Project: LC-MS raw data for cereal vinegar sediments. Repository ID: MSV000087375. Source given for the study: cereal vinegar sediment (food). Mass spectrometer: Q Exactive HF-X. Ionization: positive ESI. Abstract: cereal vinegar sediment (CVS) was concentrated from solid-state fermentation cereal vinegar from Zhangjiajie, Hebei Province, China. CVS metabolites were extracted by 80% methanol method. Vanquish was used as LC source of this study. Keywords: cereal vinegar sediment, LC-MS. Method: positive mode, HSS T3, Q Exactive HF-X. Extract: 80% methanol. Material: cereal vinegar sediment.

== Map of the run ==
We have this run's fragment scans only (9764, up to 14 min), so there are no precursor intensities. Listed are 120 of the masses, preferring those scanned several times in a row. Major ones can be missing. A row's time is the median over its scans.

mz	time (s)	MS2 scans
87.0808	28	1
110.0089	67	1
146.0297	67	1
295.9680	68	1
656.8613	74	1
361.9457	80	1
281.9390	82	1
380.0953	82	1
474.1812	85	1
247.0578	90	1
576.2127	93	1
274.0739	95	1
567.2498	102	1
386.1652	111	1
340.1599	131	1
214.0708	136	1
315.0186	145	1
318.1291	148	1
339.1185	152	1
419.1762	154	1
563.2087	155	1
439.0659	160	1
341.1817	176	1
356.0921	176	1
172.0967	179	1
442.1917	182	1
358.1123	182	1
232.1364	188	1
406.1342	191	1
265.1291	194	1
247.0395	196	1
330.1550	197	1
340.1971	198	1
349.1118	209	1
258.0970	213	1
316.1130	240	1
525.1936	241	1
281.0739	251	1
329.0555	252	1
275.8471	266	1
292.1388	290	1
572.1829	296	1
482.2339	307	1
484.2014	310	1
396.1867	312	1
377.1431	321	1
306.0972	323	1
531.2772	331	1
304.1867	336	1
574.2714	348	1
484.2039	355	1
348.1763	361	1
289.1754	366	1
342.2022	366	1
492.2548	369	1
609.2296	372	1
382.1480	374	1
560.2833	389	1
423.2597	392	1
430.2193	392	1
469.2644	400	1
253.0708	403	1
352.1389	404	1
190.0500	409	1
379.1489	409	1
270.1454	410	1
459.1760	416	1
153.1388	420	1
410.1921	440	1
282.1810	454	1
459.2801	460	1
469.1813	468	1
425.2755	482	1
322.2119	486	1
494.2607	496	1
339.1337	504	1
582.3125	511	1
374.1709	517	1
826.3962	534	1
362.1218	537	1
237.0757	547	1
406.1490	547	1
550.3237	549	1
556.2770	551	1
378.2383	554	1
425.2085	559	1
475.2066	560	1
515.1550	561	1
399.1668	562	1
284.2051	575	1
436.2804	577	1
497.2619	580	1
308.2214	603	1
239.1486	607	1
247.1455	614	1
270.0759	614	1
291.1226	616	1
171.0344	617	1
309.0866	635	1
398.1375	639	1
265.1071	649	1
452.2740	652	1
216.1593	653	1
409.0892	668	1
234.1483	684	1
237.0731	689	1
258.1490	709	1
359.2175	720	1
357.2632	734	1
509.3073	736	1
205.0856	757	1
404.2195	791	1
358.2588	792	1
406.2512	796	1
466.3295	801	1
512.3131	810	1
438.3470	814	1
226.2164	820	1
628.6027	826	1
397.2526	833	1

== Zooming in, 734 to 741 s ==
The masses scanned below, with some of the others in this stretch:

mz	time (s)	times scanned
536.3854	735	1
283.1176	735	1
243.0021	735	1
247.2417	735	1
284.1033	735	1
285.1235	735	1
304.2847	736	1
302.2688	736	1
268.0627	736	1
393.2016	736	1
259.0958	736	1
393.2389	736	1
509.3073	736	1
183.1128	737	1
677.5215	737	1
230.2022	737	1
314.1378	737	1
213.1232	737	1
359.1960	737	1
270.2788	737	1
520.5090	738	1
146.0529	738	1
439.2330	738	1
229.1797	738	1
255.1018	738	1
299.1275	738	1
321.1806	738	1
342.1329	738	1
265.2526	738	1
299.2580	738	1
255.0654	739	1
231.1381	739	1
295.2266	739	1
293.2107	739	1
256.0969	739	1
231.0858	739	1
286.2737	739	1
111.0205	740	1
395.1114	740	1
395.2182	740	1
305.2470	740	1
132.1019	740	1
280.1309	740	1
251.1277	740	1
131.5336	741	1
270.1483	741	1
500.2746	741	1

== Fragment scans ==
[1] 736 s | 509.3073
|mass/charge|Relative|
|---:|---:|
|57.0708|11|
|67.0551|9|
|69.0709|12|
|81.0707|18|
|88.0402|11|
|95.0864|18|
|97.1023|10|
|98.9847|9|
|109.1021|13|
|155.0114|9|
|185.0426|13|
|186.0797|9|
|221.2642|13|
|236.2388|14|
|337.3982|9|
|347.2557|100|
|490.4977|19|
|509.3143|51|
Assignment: Losses from the precursor: C6H10O5 to 347.2557. Low-mass fragments fit 109.1021 C8H13+, 95.0864 C7H11+, 88.0402 C3H6NO2+, 81.0707 C6H9+. Formula: undetermined. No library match.

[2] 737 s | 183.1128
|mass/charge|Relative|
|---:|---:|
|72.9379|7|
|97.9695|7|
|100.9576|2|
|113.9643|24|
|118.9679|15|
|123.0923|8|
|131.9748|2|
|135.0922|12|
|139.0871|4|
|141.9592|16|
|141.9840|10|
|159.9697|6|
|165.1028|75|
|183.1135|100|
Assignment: Tentative composition C9H15N2O2+. (p = 0.71).
Fragment ions:
- 183.1135: precursor
- 165.1028: C9H13N2O+ (loss of H2O)
- 139.0871: C7H11N2O+ (loss of C2H4O)
- 135.0922: C8H11N2+ (loss of CH4O2)
- 123.0923: C7H11N2+ (loss of C2H4O2)

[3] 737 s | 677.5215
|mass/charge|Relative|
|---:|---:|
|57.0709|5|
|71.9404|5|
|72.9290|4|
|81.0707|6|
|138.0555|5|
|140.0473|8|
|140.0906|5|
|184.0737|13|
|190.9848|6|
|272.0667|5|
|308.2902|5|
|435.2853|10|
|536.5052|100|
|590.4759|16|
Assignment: Losses from the precursor: C2H8NO4P to 536.5052. Low-mass fragments fit 138.0555 C7H8NO2+, 81.0707 C6H9+. Formula: undetermined. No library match.

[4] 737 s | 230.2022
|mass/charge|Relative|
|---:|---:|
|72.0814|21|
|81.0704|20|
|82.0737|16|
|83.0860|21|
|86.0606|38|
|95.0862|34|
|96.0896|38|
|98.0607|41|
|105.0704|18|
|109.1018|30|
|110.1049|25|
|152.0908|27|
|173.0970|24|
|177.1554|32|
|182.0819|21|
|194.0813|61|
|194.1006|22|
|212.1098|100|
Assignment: Formula: undetermined. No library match.

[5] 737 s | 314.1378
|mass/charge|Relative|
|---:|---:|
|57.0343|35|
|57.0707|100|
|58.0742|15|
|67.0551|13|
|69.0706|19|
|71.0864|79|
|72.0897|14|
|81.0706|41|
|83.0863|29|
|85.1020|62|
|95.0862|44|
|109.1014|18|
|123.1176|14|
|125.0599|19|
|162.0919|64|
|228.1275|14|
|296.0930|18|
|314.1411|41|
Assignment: The ion is C18H20NO4+. (p = 0.99).
Fragment ions:
- 314.1411: precursor
- 162.0919: C10H12NO+
- 125.0599: C7H9O2+
- 123.1176: C9H15+
- 109.1014: C8H13+
- 95.0862: C7H11+
- 85.1020: C6H13+
- 83.0863: C6H11+
- 81.0706: C6H9+
- 71.0864: C5H11+
- 69.0706: C5H9+
- 67.0551: C5H7+
- 57.0707: C4H9+
- 57.0343: C3H5O+

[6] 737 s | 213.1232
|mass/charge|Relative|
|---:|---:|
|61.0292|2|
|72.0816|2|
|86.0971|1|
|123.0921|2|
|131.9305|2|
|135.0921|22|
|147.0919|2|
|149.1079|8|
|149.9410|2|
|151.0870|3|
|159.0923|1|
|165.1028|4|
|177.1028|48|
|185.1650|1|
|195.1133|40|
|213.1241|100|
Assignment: Likely formula C10H16N2O3 ([M+H]+, ion C10H17N2O3+). (p = 0.99). Class: Diazines.
Candidates for C10H16N2O3 [M+H]+, with the chance of each:
- 0.08 Cc1cnc(C)c(CC(O)C(O)CO)n1 (in silico)
- 0.07 4-(5,6-dimethylpyrazin-2-yl)butane-1,2,3-triol, Cc1ncc(CC(O)C(O)CO)nc1C
- 0.04 Cc1cnc(CC(O)C(O)CO)c(C)n1 (in silico)
- 0.81 none of these
Fragment ions:
- 213.1241: precursor
- 195.1133: C10H15N2O2+ (loss of H2O)
- 177.1028: C10H13N2O+ (loss of 2 H2O)
- 165.1028: C9H13N2O+ (loss of CH4O2)
- 151.0870: C8H11N2O+ (loss of C2H6O2)
- 149.1079: C9H13N2+ (loss of CH2O2 + H2O)
- 147.0919: C9H11N2+
- 135.0921: C8H11N2+ (loss of C2H6O3)
- 61.0292: C2H5O2+

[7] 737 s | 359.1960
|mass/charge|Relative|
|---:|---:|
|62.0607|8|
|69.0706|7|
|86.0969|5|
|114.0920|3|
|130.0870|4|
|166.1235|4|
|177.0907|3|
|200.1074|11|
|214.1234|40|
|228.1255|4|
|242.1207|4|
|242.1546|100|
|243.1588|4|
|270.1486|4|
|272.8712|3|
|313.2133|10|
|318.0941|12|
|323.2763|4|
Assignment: Tentative composition C20H27N2O4+. (p = 0.56).
Fragment ions:
- 242.1546: C16H20NO+
- 214.1234: C14H16NO+
- 200.1074: C13H14NO+
- 166.1235: C10H16NO+
- 86.0969: C5H12N+
- 69.0706: C5H9+
- 62.0607: C2H8NO+

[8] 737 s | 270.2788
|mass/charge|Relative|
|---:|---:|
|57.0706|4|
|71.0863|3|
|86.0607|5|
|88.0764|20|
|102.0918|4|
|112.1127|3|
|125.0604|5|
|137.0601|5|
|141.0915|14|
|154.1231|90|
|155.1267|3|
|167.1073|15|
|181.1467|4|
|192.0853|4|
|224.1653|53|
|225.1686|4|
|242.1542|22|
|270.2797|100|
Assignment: Tentative composition C17H36NO+. May be an in-source fragment.

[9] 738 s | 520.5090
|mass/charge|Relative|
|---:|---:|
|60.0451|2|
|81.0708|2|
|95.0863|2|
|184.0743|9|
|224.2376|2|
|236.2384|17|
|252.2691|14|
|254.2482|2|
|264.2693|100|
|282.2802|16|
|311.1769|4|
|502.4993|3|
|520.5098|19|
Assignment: Fragments are those of a ceramide. Mass fits Cer 18:1;O2/16:0, C34H67NO3, as [M+H-H2O]+. Double-bond positions are not determined.
Fragment ions:
- 520.5098: precursor
- 282.2802: C18H36NO+
- 264.2693: C18H34N+
- 252.2691: C17H34N+
- 236.2384: C16H30N+

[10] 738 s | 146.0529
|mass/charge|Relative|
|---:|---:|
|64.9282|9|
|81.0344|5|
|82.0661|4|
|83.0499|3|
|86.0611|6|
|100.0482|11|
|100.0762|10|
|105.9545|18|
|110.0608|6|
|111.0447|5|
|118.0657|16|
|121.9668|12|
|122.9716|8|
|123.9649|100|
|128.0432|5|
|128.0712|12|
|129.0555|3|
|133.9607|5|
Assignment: Tentative composition C6H9O4+. The selected precursor is its M+1 isotope peak.

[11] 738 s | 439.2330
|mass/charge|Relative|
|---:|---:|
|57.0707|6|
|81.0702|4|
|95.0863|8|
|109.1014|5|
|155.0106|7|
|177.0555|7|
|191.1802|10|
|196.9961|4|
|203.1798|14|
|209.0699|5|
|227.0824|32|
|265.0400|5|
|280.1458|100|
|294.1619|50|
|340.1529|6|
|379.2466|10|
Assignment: Low-mass fragments fit 95.0863 C7H11+, 57.0707 C4H9+. Formula: undetermined. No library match.

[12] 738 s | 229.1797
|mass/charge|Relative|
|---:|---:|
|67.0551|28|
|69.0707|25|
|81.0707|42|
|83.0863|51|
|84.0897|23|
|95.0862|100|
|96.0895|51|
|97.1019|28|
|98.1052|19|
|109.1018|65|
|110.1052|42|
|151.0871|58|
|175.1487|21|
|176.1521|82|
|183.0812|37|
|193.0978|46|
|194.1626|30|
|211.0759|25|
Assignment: Tentative composition C13H25O3+. The call may need more than this one scan.

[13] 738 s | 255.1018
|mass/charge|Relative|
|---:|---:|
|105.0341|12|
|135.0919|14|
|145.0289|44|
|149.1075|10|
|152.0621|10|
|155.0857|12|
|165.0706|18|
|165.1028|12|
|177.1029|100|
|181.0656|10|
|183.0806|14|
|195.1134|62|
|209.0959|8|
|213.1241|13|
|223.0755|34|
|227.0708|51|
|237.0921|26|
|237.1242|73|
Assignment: Likely formula C16H14O3 ([M+H]+, ion C16H15O3+).

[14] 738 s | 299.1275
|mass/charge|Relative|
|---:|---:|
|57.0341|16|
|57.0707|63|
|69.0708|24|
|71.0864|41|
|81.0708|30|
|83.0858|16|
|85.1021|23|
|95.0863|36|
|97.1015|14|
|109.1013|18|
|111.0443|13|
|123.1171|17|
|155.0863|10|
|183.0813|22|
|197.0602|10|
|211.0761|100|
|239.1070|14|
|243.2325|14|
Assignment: The ion is C18H19O4+. (p = 0.98).
Fragment ions:
- 239.1070: C16H15O2+ (loss of C2H4O2)
- 211.0761: C14H11O2+ (loss of C4H8O2)
- 197.0602: C13H9O2+
- 183.0813: C13H11O+
- 155.0863: C12H11+
- 111.0443: C6H7O2+
- 109.1013: C8H13+
- 97.1015: C7H13+
- 95.0863: C7H11+
- 85.1021: C6H13+
- 83.0858: C6H11+
- 81.0708: C6H9+
- 71.0864: C5H11+
- 69.0708: C5H9+
- 57.0707: C4H9+
- 57.0341: C3H5O+

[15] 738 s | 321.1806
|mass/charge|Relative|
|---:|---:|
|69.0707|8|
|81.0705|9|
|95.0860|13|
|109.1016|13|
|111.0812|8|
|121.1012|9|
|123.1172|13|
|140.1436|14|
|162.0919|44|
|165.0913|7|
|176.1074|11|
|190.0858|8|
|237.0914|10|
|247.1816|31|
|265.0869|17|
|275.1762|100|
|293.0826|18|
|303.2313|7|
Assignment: The ion is C17H25N2O4+. (p = 0.99).
Fragment ions:
- 275.1762: C16H23N2O2+ (loss of CH2O2)
- 247.1816: C15H23N2O+ (loss of C2H2O3)
- 176.1074: C11H14NO+
- 165.0913: C10H13O2+
- 162.0919: C10H12NO+
- 140.1436: C9H18N+
- 123.1172: C9H15+
- 121.1012: C9H13+
- 111.0812: C7H11O+
- 109.1016: C8H13+
- 95.0860: C7H11+
- 81.0705: C6H9+
- 69.0707: C5H9+

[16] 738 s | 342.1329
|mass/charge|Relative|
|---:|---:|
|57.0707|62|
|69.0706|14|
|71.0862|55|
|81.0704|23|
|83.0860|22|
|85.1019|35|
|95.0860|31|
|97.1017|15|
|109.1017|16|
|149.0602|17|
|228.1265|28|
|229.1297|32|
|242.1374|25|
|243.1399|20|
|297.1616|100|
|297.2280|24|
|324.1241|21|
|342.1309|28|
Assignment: Losses from the precursor: H2O to 324.1241. Low-mass fragments fit 109.1017 C8H13+, 97.1017 C7H13+, 95.0860 C7H11+, 85.1019 C6H13+, 83.0860 C6H11+, 81.0704 C6H9+, 71.0862 C5H11+, 69.0706 C5H9+. Formula: undetermined. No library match.

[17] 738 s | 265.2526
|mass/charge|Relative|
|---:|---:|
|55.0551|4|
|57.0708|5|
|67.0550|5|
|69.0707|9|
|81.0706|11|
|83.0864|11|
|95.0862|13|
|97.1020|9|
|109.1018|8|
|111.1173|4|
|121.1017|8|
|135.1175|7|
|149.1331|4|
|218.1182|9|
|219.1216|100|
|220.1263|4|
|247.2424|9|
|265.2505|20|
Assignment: The ion is C18H33O+. Much of the strong signal is not assigned to this ion.

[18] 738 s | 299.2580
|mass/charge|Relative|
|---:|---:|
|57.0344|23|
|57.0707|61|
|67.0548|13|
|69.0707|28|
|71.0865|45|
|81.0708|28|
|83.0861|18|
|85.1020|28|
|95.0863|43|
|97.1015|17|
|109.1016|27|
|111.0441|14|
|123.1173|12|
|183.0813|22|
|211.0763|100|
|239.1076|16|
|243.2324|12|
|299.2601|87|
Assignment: The ion is C18H35O3+. (p = 1.00). Class: Glycerolipids.
Fragment ions:
- 299.2601: precursor
- 243.2324: C15H31O2+ (loss of C3H4O)
- 123.1173: C9H15+
- 111.0441: C6H7O2+
- 109.1016: C8H13+
- 97.1015: C7H13+
- 95.0863: C7H11+
- 85.1020: C6H13+
- 83.0861: C6H11+
- 81.0708: C6H9+
- 71.0865: C5H11+
- 69.0707: C5H9+
- 67.0548: C5H7+
- 57.0707: C4H9+
- 57.0344: C3H5O+

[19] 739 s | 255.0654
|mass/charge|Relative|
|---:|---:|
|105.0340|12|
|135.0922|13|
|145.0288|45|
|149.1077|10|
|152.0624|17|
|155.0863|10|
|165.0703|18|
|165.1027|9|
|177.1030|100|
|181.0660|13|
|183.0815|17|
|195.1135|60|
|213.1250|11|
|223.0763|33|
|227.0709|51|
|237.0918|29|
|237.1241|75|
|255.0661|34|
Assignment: Tentative composition C15H11O4+. This scan alone may not settle the call.

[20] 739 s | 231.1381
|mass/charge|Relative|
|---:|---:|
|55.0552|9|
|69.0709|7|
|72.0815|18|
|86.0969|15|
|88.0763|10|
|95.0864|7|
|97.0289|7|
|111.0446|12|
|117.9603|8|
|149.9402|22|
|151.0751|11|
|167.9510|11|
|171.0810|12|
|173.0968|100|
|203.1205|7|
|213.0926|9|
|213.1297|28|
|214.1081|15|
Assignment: Losses from the precursor: H2O to 213.1297. Low-mass fragments fit 111.0446 C6H7O2+, 97.0289 C5H5O2+, 95.0864 C7H11+, 86.0969 C5H12N+, 72.0815 C4H10N+. Formula: undetermined. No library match.

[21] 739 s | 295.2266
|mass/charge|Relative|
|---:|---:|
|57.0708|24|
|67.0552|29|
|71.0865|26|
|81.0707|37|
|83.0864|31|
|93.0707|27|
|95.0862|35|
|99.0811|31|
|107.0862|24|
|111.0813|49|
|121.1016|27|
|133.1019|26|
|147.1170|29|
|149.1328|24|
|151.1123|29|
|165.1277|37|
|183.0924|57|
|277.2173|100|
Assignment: Losses from the precursor: H2O to 277.2173. Low-mass fragments fit 151.1123 C10H15O+, 149.1328 C11H17+, 147.1170 C11H15+, 133.1019 C10H13+, 121.1016 C9H13+, 111.0813 C7H11O+, 107.0862 C8H11+, 99.0811 C6H11O+, 95.0862 C7H11+, 93.0707 C7H9+, 83.0864 C6H11+, 81.0707 C6H9+. Formula: undetermined. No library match.

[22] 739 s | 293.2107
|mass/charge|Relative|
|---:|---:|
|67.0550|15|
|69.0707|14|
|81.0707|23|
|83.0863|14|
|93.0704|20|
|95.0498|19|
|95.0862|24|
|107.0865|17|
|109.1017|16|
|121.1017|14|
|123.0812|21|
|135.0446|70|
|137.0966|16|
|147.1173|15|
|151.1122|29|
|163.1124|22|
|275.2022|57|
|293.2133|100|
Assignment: The ion is C18H29O3+. (p = 1.00). Class: Fatty Acyls.
Fragment ions:
- 293.2133: precursor
- 275.2022: C18H27O2+ (loss of H2O)
- 163.1124: C11H15O+
- 151.1122: C10H15O+
- 147.1173: C11H15+
- 137.0966: C9H13O+
- 135.0446: C8H7O2+
- 123.0812: C8H11O+
- 121.1017: C9H13+
- 109.1017: C8H13+
- 107.0865: C8H11+
- 95.0862: C7H11+
- 95.0498: C6H7O+
- 93.0704: C7H9+
- 83.0863: C6H11+
- 81.0707: C6H9+
- 69.0707: C5H9+
- 67.0550: C5H7+

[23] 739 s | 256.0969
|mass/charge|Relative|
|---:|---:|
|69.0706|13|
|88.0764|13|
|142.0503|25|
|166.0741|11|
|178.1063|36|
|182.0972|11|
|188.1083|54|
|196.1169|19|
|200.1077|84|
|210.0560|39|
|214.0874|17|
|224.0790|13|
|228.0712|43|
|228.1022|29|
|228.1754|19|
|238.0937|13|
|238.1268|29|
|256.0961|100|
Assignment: The ion is C15H14NO3+. (p = 0.98).
Fragment ions:
- 256.0961: precursor
- 228.1022: C14H14NO2+ (loss of CO)
- 214.0874: C13H12NO2+ (loss of C2H2O)
- 210.0560: C13H8NO2+ (loss of C2H6O)
- 200.1077: C13H14NO+ (loss of C2O2)
- 182.0972: C13H12N+ (loss of C2H2O3)
- 142.0503: C6H8NO3+
- 69.0706: C5H9+

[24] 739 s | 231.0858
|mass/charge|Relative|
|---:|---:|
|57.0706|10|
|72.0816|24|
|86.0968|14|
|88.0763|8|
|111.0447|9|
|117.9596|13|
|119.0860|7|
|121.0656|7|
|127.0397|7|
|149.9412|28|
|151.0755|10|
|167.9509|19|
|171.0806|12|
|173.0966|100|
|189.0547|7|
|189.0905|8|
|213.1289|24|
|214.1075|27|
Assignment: Low-mass fragments fit 127.0397 C6H7O3+, 121.0656 C8H9O+, 119.0860 C9H11+, 111.0447 C6H7O2+, 88.0763 C4H10NO+, 72.0816 C4H10N+, 57.0706 C4H9+. Formula: undetermined. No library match.

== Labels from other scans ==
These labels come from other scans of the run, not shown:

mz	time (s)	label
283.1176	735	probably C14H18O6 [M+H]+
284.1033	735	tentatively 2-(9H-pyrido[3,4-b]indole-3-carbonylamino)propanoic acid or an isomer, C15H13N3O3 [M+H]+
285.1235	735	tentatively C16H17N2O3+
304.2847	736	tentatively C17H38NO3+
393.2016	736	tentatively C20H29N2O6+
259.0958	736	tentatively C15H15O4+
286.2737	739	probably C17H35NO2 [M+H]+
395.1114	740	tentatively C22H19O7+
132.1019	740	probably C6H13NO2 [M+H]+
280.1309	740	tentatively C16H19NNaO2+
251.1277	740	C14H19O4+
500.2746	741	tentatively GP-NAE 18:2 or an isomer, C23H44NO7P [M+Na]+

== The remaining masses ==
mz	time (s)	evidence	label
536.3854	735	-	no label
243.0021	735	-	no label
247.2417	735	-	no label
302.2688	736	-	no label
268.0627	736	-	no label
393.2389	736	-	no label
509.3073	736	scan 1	no label
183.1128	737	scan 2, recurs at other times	tentatively C9H15N2O2+ (perhaps background, or a peak's tail)
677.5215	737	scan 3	no label
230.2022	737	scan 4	no label
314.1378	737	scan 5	C18H20NO4+
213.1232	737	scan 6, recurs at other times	probably C10H16N2O3 [M+H]+ (perhaps background, or a peak's tail)
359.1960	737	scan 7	tentatively C20H27N2O4+
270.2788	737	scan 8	tentatively C17H36NO+
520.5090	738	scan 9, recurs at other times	Cer 18:1;O2/16:0, C34H67NO3 [M+H-H2O]+ (perhaps background, or a peak's tail)
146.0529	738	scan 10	perhaps an isotope peak of C6H9O4+
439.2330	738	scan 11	no label
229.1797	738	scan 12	tentatively C13H25O3+
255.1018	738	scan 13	probably C16H14O3 [M+H]+
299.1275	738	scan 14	C18H19O4+
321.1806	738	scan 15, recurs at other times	C17H25N2O4+ (perhaps background, or a peak's tail)
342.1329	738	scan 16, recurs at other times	no label (perhaps background, or a peak's tail)
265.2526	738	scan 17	probably C18H33O+ (the spectrum may be mixed)
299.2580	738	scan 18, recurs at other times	C18H35O3+ (perhaps background, or a peak's tail)
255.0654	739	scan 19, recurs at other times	tentatively C15H11O4+ (perhaps background, or a peak's tail)
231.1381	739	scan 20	no label
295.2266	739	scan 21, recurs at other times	no label (perhaps background, or a peak's tail)
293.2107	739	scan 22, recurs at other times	C18H29O3+ (perhaps background, or a peak's tail)
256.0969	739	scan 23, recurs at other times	C15H14NO3+ (perhaps background, or a peak's tail)
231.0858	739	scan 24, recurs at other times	no label (perhaps background, or a peak's tail)
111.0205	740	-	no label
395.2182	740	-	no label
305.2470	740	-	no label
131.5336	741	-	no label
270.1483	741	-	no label